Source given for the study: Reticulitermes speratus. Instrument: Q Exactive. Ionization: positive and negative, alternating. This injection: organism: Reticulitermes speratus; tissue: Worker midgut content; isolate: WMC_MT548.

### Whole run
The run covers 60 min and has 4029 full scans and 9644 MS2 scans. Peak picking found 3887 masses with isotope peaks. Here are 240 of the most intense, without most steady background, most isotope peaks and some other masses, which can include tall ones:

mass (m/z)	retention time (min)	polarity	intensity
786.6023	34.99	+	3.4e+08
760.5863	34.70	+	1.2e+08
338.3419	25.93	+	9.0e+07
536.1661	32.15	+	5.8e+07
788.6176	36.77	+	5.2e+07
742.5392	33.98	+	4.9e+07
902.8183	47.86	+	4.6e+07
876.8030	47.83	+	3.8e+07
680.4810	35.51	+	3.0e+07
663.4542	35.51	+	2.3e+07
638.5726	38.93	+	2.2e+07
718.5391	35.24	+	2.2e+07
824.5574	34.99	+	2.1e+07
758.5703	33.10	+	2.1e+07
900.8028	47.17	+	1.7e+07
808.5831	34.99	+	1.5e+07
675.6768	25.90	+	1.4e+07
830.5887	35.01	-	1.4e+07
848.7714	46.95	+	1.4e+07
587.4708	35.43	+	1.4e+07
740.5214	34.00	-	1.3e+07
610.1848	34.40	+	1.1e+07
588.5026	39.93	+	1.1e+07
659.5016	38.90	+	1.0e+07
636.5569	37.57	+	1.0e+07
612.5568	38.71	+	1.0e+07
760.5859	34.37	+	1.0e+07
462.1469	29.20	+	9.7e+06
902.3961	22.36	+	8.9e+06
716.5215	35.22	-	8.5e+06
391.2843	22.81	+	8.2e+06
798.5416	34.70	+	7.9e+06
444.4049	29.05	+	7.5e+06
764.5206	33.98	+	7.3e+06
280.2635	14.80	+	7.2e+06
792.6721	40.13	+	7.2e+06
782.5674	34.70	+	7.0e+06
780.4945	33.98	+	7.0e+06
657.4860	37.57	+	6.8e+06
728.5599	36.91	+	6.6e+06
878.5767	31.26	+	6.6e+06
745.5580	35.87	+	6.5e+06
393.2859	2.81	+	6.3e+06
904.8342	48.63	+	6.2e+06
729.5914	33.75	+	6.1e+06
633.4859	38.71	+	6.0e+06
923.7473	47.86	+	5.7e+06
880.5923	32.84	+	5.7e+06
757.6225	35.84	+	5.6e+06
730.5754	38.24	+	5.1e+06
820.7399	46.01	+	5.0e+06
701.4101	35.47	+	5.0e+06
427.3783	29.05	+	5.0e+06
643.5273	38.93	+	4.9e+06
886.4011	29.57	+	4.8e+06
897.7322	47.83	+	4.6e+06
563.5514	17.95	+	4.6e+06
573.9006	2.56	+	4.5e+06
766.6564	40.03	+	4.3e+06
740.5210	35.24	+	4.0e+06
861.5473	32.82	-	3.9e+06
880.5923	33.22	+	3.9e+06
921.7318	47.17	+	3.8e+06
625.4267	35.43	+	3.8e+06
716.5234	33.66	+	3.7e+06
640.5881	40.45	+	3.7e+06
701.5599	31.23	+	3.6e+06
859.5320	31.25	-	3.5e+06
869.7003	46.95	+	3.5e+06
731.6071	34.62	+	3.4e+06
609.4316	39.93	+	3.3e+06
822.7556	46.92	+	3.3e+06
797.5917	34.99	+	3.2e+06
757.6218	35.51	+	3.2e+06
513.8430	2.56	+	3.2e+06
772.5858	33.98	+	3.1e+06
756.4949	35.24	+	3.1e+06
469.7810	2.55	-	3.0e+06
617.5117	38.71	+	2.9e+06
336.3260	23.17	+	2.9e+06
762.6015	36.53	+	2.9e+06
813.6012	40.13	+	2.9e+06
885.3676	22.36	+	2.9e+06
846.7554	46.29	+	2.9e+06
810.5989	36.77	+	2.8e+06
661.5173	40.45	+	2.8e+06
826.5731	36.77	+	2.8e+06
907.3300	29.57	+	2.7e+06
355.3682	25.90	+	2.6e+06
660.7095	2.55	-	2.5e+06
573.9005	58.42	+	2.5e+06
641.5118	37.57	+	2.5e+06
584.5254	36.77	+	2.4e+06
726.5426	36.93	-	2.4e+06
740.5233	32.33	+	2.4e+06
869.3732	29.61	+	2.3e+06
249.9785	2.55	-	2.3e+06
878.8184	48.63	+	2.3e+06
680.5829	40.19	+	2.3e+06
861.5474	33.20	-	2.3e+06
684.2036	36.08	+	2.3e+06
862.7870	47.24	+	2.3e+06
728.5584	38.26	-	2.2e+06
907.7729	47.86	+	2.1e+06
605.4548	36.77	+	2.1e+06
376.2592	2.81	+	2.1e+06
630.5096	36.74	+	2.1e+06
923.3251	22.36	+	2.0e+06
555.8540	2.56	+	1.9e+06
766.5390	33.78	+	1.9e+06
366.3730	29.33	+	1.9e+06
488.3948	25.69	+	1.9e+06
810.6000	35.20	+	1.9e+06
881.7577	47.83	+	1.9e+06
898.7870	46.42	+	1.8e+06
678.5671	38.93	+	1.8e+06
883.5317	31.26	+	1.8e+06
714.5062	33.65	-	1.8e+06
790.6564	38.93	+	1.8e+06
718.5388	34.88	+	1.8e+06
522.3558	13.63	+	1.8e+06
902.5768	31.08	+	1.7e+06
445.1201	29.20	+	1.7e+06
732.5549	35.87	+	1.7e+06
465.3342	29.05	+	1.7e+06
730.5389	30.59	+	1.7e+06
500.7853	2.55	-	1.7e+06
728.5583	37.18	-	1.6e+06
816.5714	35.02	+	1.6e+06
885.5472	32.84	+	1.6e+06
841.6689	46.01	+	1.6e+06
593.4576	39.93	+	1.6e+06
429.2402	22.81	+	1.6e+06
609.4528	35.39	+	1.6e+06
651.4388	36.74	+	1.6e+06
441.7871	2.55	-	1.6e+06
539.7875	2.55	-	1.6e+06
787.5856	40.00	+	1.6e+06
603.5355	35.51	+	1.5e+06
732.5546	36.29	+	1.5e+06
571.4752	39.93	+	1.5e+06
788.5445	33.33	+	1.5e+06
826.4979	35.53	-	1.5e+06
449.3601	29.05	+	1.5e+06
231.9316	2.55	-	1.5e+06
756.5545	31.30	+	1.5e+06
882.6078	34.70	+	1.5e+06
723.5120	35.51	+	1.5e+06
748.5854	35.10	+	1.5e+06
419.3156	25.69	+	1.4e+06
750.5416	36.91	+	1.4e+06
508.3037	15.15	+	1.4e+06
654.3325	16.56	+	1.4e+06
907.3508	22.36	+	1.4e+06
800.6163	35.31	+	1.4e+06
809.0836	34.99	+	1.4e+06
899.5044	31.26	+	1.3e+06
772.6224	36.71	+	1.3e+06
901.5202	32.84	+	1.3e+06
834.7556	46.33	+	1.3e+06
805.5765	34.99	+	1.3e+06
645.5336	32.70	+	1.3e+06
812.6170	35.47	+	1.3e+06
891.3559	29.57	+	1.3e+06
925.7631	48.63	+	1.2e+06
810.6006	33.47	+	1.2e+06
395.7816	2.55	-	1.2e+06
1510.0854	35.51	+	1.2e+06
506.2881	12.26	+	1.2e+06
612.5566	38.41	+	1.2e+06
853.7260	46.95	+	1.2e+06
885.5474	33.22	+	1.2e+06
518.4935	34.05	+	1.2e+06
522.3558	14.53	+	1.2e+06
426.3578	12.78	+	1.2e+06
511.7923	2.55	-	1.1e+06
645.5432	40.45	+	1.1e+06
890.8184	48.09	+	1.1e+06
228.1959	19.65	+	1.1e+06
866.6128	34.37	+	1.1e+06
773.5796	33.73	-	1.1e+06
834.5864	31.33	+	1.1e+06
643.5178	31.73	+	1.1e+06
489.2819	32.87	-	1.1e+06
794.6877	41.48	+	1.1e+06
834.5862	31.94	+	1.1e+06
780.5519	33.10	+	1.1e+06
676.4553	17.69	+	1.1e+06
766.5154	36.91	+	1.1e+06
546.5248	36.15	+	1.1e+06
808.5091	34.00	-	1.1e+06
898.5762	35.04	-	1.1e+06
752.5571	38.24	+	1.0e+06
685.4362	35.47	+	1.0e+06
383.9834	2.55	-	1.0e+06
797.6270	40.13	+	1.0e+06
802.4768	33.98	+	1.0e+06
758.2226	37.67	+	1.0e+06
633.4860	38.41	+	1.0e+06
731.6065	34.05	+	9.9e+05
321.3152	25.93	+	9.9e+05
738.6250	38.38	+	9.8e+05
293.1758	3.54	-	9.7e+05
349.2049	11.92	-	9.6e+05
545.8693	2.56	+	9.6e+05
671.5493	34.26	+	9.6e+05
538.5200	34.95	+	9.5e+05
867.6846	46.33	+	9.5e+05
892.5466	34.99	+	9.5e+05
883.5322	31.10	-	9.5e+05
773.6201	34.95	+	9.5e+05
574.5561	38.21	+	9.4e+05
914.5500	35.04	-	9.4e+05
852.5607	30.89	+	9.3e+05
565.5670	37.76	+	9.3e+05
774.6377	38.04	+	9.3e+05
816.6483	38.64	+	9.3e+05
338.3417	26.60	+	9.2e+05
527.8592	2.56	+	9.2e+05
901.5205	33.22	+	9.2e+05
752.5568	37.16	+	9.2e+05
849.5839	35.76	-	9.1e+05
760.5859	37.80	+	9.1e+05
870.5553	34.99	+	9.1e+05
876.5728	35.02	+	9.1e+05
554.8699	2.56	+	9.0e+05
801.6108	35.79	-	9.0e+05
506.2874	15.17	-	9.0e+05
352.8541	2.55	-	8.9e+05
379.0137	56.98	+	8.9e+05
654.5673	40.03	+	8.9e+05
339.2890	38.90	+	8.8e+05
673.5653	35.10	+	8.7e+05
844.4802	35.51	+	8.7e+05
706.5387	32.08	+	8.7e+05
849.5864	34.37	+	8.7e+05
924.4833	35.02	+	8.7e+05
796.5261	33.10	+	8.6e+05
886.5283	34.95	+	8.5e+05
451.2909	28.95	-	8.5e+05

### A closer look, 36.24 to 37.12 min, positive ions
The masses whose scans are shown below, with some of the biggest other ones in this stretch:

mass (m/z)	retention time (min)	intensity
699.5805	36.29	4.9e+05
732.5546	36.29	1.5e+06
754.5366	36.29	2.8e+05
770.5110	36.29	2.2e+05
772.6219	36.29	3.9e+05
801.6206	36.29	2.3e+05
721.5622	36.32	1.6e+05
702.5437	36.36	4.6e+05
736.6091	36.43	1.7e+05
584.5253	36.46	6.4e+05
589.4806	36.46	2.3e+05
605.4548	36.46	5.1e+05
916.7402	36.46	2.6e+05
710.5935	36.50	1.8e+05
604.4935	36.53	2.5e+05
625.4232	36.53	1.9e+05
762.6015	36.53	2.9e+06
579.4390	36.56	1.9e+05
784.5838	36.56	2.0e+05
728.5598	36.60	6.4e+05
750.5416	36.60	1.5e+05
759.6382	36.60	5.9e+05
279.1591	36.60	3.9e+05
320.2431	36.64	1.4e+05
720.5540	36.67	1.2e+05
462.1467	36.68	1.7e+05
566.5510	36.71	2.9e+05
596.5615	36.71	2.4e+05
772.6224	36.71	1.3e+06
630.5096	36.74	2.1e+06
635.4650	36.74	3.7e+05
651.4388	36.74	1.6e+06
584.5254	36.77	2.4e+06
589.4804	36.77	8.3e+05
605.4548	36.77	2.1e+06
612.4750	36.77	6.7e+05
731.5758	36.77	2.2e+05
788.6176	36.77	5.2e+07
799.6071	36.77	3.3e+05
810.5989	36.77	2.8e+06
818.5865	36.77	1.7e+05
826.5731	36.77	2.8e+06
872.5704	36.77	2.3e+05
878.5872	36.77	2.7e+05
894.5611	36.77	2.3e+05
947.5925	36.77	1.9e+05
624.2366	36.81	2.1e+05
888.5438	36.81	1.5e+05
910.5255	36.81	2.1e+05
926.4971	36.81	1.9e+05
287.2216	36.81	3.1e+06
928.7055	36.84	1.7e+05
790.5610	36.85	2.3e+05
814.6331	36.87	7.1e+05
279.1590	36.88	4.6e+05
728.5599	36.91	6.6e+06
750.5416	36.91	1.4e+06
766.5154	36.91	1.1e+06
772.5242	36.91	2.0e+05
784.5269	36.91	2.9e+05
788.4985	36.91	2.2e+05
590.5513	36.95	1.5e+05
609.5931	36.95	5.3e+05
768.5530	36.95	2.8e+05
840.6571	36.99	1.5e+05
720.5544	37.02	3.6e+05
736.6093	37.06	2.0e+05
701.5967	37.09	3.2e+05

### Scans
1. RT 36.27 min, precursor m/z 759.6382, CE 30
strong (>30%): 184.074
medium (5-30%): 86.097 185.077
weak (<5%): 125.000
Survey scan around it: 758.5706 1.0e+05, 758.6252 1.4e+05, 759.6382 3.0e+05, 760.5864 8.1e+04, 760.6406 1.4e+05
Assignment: [M+H]+ of SM 38:1;O2, C43H87N2O6P (rule-based lipid annotation).
Fragment ions:
- 86.097 = C5H12N+
- 184.074 = C5H15NO4P+

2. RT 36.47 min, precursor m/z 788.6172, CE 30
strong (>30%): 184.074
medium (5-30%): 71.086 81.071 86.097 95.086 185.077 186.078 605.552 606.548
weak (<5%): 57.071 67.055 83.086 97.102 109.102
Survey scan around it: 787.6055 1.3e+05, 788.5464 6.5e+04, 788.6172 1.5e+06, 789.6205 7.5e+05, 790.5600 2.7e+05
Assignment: Level 3: PC 36:1 | C44H86NO8P | [M+H]+. Sum composition; the individual chains are not resolved.
Fragment ions:
- 57.071 = C4H9+
- 71.086 = C5H11+
- 81.071 = C6H9+
- 83.086 = C6H11+
- 86.097 = C5H12N+
- 95.086 = C7H11+
- 97.102 = C7H13+
- 184.074 = C5H15NO4P+
- 605.552 = C39H73O4+ loss of C5H14NO4P
- 606.548 = C38H72NO4+ loss of C6H15O4P

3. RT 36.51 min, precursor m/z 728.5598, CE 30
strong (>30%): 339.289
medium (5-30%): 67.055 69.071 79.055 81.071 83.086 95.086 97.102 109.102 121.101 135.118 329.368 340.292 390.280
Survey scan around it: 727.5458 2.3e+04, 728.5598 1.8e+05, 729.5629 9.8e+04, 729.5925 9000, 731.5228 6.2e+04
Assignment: Ion formula C41H79NO7P+; adduct and structure open. Class: Glycerophospholipids.
Fragment ions:
- 67.055 = C5H7+
- 69.071 = C5H9+
- 79.055 = C6H7+
- 81.071 = C6H9+
- 83.086 = C6H11+
- 95.086 = C7H11+
- 97.102 = C7H13+
- 109.102 = C8H13+
- 121.101 = C9H13+
- 135.118 = C10H15+
- 390.280 = C27H36NO+

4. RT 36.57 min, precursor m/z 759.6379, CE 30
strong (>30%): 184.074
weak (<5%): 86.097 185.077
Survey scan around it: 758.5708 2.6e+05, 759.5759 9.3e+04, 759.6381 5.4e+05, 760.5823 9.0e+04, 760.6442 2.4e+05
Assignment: sphingomyelin; SM 38:1;O2; C43H87N2O6P; [M+H]+.
Fragment ions:
- 86.097 = C5H12N+
- 184.074 = C5H15NO4P+

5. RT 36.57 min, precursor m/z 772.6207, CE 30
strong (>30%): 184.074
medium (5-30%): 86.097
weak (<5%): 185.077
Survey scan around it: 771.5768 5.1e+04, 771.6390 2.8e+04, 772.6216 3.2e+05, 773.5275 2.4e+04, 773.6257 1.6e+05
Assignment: Lipid: PC O-36:2 (C44H86NO7P, [M+H]+).
Fragment ions:
- 86.097 = C5H12N+
- 184.074 = C5H15NO4P+

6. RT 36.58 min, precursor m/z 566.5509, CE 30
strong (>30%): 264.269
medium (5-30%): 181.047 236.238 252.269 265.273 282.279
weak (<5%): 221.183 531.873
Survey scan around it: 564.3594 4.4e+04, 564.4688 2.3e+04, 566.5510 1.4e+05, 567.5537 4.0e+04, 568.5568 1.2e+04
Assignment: Cer 18:1;O2/18:0, C36H71NO3, [M+H]+; ceramide by its class-specific fragments.
Fragment ions:
- 236.238 = C16H30N+
- 252.269 = C17H34N+
- 264.269 = C18H34N+

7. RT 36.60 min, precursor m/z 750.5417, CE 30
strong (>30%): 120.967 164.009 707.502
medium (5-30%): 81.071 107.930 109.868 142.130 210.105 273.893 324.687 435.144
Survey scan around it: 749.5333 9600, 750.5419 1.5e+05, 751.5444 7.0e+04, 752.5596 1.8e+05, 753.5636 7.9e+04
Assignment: Ion formula probably C41H78NNaO7P+. A better scan would help confirm this. Some main peaks are unassigned, so the spectrum may be mixed.

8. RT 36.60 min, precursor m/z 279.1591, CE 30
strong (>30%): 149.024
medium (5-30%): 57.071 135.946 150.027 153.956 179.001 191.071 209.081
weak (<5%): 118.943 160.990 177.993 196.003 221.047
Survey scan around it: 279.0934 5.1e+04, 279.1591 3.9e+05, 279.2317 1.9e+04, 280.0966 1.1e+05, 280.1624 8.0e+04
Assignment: Ion C16H23O4+, likely [M+H]+ of C16H22O4; structure open.
Fragment ions:
- 57.071 = C4H9+
- 149.024 = C8H5O3+ loss of C8H18O
- 191.071 = C11H11O3+ loss of C5H12O
- 209.081 = C11H13O4+ loss of C5H10

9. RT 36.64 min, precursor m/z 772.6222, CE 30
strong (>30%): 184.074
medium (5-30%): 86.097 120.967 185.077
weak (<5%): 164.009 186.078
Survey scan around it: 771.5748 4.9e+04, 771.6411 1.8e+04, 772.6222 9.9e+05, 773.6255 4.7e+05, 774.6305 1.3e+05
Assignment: [M+H]+ of PC O-36:2, C44H86NO7P (rule-based lipid annotation).
Fragment ions:
- 86.097 = C5H12N+
- 184.074 = C5H15NO4P+

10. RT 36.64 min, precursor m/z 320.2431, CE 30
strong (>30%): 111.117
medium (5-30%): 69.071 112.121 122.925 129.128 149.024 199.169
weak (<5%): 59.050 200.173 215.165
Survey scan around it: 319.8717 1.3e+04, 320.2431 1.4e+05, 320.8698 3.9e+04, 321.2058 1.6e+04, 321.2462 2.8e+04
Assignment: Ion C16H34NO5+, likely [M+NH4]+ of C16H30O5; structure open.
Fragment ions:
- 59.050 = C3H7O+
- 69.071 = C5H9+
- 111.117 = C8H15+
- 129.128 = C8H17O+ loss of C8H17NO4
- 199.169 = C12H23O2+ loss of C4H11NO3

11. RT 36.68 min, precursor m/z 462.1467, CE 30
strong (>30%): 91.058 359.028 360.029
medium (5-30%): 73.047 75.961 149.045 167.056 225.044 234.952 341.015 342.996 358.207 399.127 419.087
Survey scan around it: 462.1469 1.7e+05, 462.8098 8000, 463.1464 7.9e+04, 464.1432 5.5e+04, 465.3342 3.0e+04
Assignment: Likely siloxane background ion.

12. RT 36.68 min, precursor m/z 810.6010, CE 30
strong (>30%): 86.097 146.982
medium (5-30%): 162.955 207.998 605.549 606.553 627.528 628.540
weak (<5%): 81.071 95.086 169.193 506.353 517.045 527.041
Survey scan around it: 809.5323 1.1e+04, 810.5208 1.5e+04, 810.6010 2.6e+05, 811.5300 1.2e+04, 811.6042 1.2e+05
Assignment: This mass peaks at the same time as that of scan 2, and the two masses fit one molecule, C44H86NO8P, as [M+H]+ there and [M+Na]+ here. Probably PC 36:1, C44H86NO8P, as [M+Na]+. This ion alone may not settle the call.
Fragment ions:
- 86.097 = C5H12N+
- 95.086 = C7H11+
- 146.982 = C2H5NaO4P+
- 207.998 = C3H8NNaO6P+
- 605.549 = C37H74NaO4+

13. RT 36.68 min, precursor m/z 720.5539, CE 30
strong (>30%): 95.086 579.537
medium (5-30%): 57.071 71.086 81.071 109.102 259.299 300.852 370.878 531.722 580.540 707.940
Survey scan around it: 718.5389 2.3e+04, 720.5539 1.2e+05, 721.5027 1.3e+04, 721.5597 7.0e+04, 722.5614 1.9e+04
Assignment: PE 34:0, C39H78NO8P, [M+H]+; phosphatidylethanolamine by its class-specific fragments.
Fragment ions:
- 57.071 = C4H9+
- 71.086 = C5H11+
- 81.071 = C6H9+
- 95.086 = C7H11+
- 109.102 = C8H13+
- 579.537 = C37H71O4+ loss of C2H8NO4P

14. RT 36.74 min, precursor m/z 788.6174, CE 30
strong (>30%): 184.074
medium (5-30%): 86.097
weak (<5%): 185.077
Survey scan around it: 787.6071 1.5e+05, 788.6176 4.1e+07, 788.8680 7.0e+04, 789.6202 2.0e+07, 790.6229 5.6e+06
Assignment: PC 36:1, C44H86NO8P, [M+H]+; phosphatidylcholine by its class-specific fragments.
Fragment ions:
- 86.097 = C5H12N+
- 184.074 = C5H15NO4P+

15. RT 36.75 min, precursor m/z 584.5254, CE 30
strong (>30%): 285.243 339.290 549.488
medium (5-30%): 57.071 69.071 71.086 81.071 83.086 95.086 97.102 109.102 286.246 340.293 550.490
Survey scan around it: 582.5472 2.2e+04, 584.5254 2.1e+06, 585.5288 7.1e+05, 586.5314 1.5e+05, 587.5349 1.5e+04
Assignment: [M+NH4]+ of DG 14:0_18:1, C35H66O5 (rule-based lipid annotation).
Fragment ions:
- 57.071 = C4H9+
- 69.071 = C5H9+
- 71.086 = C5H11+
- 81.071 = C6H9+
- 83.086 = C6H11+
- 95.086 = C7H11+
- 97.102 = C7H13+
- 109.102 = C8H13+
- 285.243 = C17H33O3+
- 339.290 = C21H39O3+
- 549.488 = C35H65O4+ loss of H2O + NH3

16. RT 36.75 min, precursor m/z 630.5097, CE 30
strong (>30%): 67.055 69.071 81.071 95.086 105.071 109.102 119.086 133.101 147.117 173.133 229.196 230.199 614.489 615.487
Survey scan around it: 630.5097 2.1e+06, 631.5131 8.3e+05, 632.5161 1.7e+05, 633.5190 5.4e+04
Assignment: No confident match or formula.

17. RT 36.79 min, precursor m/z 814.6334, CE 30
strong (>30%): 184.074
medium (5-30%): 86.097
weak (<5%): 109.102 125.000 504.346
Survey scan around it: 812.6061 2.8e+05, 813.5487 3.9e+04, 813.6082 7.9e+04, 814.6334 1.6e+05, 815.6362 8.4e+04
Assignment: Ion C46H89NO8P+, likely [M+H]+ of C46H88NO8P; structure open. Class: Glycerophospholipids.
Fragment ions:
- 86.097 = C5H12N+
- 184.074 = C5H15NO4P+
- 504.346 = C26H51NO6P+

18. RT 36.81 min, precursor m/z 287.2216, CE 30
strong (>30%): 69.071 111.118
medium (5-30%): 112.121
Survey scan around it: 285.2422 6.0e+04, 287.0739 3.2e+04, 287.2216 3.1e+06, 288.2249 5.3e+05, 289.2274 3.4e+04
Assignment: [M+H]+ of 2,2,4-Trimethyl-1,3-pentadienol diisobutyrate (C16H30O4); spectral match. CC(C)C(=O)OCC(C)(C)C(OC(=O)C(C)C)C(C)C.
Fragment ions:
- 69.071 = C5H9+
- 111.118 = C8H15+ loss of C8H16O4

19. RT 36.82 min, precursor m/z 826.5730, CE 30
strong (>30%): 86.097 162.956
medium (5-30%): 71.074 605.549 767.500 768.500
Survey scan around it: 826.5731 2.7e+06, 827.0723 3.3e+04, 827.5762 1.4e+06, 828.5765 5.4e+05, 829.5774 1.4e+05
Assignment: This mass peaks at the same time as that of scan 2, and the two masses fit one molecule, C44H86NO8P, as [M+H]+ there and [M+K]+ here. [M+K]+ of PC 36:1, C44H86NO8P. This ion alone may not settle the call.
Fragment ions:
- 86.097 = C5H12N+
- 162.956 = C2H5KO4P+
- 767.500 = C41H77KO8P+ loss of C3H9N

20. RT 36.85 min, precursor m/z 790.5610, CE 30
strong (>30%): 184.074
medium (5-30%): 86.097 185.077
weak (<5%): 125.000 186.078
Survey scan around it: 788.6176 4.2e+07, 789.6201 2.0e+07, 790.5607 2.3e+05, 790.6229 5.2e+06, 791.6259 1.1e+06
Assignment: Ion C42H81NO10P+, likely [M+H]+ of C42H80NO10P; structure open. Class: Glycerophospholipids.
Fragment ions:
- 86.097 = C5H12N+
- 184.074 = C5H15NO4P+

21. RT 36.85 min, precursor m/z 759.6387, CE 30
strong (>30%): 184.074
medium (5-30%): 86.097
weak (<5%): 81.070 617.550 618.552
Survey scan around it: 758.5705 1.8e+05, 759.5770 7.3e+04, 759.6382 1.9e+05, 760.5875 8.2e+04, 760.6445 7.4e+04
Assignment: Level 3: SM 38:1;O2 | C43H87N2O6P | [M+H]+.
Fragment ions:
- 86.097 = C5H12N+
- 184.074 = C5H15NO4P+

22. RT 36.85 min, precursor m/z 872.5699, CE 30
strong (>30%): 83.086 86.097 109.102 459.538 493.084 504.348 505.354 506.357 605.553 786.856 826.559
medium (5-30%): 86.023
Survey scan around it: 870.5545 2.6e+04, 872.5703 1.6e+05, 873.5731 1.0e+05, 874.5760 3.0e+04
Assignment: Not annotated.

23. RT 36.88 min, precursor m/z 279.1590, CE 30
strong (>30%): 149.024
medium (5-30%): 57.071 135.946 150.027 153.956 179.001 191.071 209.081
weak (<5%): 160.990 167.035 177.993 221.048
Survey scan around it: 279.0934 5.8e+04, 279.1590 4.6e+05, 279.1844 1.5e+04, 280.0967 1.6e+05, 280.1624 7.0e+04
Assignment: Ion C16H23O4+, likely [M+H]+ of C16H22O4; structure open.
Fragment ions:
- 57.071 = C4H9+
- 149.024 = C8H5O3+ loss of C8H18O
- 191.071 = C11H11O3+ loss of C5H12O
- 209.081 = C11H13O4+ loss of C5H10

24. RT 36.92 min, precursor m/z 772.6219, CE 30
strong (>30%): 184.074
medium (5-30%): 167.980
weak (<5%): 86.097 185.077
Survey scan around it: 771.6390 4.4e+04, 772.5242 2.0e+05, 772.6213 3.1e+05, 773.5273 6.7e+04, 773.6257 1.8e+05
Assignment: Lipid: PC O-36:2 (C44H86NO7P, [M+H]+). Only the total of carbons and double bonds is known.
Fragment ions:
- 184.074 = C5H15NO4P+

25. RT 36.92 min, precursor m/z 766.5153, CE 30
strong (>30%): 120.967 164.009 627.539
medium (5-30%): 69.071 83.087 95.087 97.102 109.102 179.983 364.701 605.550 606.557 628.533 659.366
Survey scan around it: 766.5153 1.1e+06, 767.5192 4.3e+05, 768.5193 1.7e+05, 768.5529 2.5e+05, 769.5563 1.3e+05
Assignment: Ion formula C41H78KNO7P+; adduct and structure open. This ion alone may not settle the call.

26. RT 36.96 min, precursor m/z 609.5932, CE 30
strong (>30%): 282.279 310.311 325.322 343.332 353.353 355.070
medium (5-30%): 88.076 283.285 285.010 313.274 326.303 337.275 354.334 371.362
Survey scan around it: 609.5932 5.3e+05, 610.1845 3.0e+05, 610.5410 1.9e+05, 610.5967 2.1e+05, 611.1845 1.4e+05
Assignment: Ion formula probably C38H77N2O3+.
Ranked candidates for C38H76N2O3 [M+H]+:
- 12-hydroxy-N-[2-(octadecanoylamino)ethyl]octadecanamide, CCCCCCCCCCCCCCCCCC(=O)NCCNC(=O)CCCCCCCCCCC(O)CCCCCC (0.15)
- not listed (0.85)
Fragment ions:
- 88.076 = C4H10NO+
- 282.279 = C18H36NO+
- 310.311 = C20H40NO+
- 313.274 = C19H37O3+
- 325.322 = C20H41N2O+
- 343.332 = C20H43N2O2+
- 353.353 = C22H45N2O+

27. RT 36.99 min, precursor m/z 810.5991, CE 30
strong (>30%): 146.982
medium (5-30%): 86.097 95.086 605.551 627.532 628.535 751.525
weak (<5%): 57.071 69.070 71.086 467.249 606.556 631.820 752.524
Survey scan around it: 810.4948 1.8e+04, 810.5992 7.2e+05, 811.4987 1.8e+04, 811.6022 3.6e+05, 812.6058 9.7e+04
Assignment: This mass peaks at the same time as that of scan 2, and together they fit one molecule, C44H86NO8P, as [M+H]+ there and [M+Na]+ here. Probably PC 36:1, C44H86NO8P, as [M+Na]+. This ion alone may not settle the call.
Fragment ions:
- 71.086 = C5H11+
- 86.097 = C5H12N+
- 95.086 = C7H11+
- 146.982 = C2H5NaO4P+

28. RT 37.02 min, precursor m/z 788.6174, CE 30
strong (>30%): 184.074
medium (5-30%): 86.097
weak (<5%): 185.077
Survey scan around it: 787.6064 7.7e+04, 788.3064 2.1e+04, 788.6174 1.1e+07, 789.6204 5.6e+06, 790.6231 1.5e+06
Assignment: Level 3: PC 36:1 | C44H86NO8P | [M+H]+.
Fragment ions:
- 86.097 = C5H12N+
- 184.074 = C5H15NO4P+

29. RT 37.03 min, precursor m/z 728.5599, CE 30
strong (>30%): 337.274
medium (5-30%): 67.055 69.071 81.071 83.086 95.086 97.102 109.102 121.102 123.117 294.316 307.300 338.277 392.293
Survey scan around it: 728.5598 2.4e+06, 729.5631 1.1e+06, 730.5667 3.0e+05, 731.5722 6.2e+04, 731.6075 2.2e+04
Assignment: Appears at about the same time as scan 25, and the two masses fit one molecule, C41H78NO7P, as [M+K]+ there and [M+H]+ here. The ion is then C41H79NO7P+.
Fragment ions:
- 67.055 = C5H7+
- 69.071 = C5H9+
- 81.071 = C6H9+
- 83.086 = C6H11+
- 95.086 = C7H11+
- 97.102 = C7H13+
- 109.102 = C8H13+
- 121.102 = C9H13+
- 123.117 = C9H15+
- 294.316 = C20H40N+
- 307.300 = C21H39O+
- 337.274 = C21H37O3+
- 392.293 = C20H43NO4P+

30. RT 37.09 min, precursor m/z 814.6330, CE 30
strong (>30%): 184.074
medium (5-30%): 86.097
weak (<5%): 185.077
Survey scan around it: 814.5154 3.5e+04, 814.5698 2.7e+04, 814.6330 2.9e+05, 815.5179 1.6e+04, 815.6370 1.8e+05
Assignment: [M+H]+ of PC 38:2, C46H88NO8P (rule-based lipid annotation). Sum composition; the individual chains are not resolved.
Fragment ions:
- 86.097 = C5H12N+
- 184.074 = C5H15NO4P+

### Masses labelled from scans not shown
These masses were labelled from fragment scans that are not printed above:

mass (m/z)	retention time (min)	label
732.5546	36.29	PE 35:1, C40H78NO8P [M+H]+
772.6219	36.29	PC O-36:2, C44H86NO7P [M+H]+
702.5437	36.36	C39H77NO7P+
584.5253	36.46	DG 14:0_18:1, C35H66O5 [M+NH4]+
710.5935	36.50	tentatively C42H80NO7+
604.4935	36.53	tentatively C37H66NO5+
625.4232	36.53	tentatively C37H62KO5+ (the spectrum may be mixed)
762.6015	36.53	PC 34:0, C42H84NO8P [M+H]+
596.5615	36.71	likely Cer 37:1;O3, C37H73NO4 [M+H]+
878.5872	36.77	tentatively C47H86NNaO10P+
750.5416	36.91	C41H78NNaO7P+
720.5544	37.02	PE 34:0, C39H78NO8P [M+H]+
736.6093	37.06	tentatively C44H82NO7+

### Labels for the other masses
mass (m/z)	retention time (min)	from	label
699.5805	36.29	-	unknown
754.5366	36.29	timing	probably [M+Na]+ of the molecule that gives 732.5546 (PE 35:1)
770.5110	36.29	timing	probably [M+K]+ of the molecule that gives 732.5546 (PE 35:1)
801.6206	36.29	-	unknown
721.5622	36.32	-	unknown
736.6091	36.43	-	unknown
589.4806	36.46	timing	probably [M+Na]+ of the molecule that gives 584.5253 (DG 14:0_18:1)
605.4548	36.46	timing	probably [M+K]+ of the molecule that gives 584.5253 (DG 14:0_18:1)
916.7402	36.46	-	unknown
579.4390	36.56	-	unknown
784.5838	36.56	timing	probably [M+Na]+ of the molecule that gives 762.6015 (PC 34:0)
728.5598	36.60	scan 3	C41H79NO7P+
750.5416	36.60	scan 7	tentatively C41H78NNaO7P+ (the spectrum may be mixed)
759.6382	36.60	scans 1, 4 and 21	SM 38:1;O2, C43H87N2O6P [M+H]+
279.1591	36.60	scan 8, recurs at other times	probably C16H22O4 [M+H]+ (perhaps background, or a peak's tail)
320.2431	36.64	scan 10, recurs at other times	probably C16H30O5 [M+NH4]+ (perhaps background, or a peak's tail)
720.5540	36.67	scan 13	PE 34:0, C39H78NO8P [M+H]+
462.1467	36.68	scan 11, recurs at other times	probably a siloxane background ion (perhaps background, or a peak's tail)
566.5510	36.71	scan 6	Cer 18:1;O2/18:0, C36H71NO3 [M+H]+
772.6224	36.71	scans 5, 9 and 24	PC O-36:2, C44H86NO7P [M+H]+
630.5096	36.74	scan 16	unknown
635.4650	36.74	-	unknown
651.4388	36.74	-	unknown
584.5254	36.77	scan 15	DG 14:0_18:1, C35H66O5 [M+NH4]+
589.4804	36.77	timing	probably [M+Na]+ of the molecule that gives 584.5254 (DG 14:0_18:1)
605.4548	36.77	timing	probably [M+K]+ of the molecule that gives 584.5254 (DG 14:0_18:1)
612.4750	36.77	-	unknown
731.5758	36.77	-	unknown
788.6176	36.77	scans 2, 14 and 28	PC 36:1, C44H86NO8P [M+H]+
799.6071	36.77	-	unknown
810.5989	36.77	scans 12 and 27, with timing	probably [M+Na]+ of the molecule that gives 788.6176 (PC 36:1)
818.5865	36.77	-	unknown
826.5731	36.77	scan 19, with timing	probably [M+K]+ of the molecule that gives 788.6176 (PC 36:1)
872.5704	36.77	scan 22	unknown
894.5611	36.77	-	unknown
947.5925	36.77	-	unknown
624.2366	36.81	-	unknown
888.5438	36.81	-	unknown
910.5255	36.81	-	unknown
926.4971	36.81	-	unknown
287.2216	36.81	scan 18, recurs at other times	putatively 2,2,4-Trimethyl-1,3-pentadienol diisobutyrate, C16H30O4 [M+H]+, usually a lab contaminant (perhaps background, or a peak's tail)
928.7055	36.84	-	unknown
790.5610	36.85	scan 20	probably C42H80NO10P [M+H]+
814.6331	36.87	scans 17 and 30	PC 38:2, C46H88NO8P [M+H]+
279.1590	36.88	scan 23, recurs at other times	probably C16H22O4 [M+H]+ (perhaps background, or a peak's tail)
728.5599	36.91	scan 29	C41H79NO7P+
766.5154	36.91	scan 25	probably C41H78KNO7P+
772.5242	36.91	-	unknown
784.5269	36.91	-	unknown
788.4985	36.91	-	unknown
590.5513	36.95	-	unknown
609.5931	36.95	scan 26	tentatively C38H77N2O3+
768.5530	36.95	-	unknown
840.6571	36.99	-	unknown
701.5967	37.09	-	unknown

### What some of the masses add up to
- At 36.29 min, 3 masses probably come from one molecule, PE 35:1 (C40H78NO8P): 732.5546 [M+H]+, 754.5366 [M+Na]+ and 770.5110 [M+K]+.
- At 36.46 min, 3 masses probably come from one molecule, DG 14:0_18:1 (C35H66O5): 584.5253 [M+NH4]+, 589.4806 [M+Na]+ and 605.4548 [M+K]+.
- At 36.53 min, 2 masses probably come from one molecule, PC 34:0 (C42H84NO8P): 762.6015 [M+H]+ and 784.5838 [M+Na]+.
- At 36.77 min, 3 masses probably come from one molecule, PC 36:1 (C44H86NO8P): 788.6176 [M+H]+, 810.5989 [M+Na]+ and 826.5731 [M+K]+.
- At 36.77 min, 3 masses probably come from one molecule, DG 14:0_18:1 (C35H66O5): 584.5254 [M+NH4]+, 589.4804 [M+Na]+ and 605.4548 [M+K]+.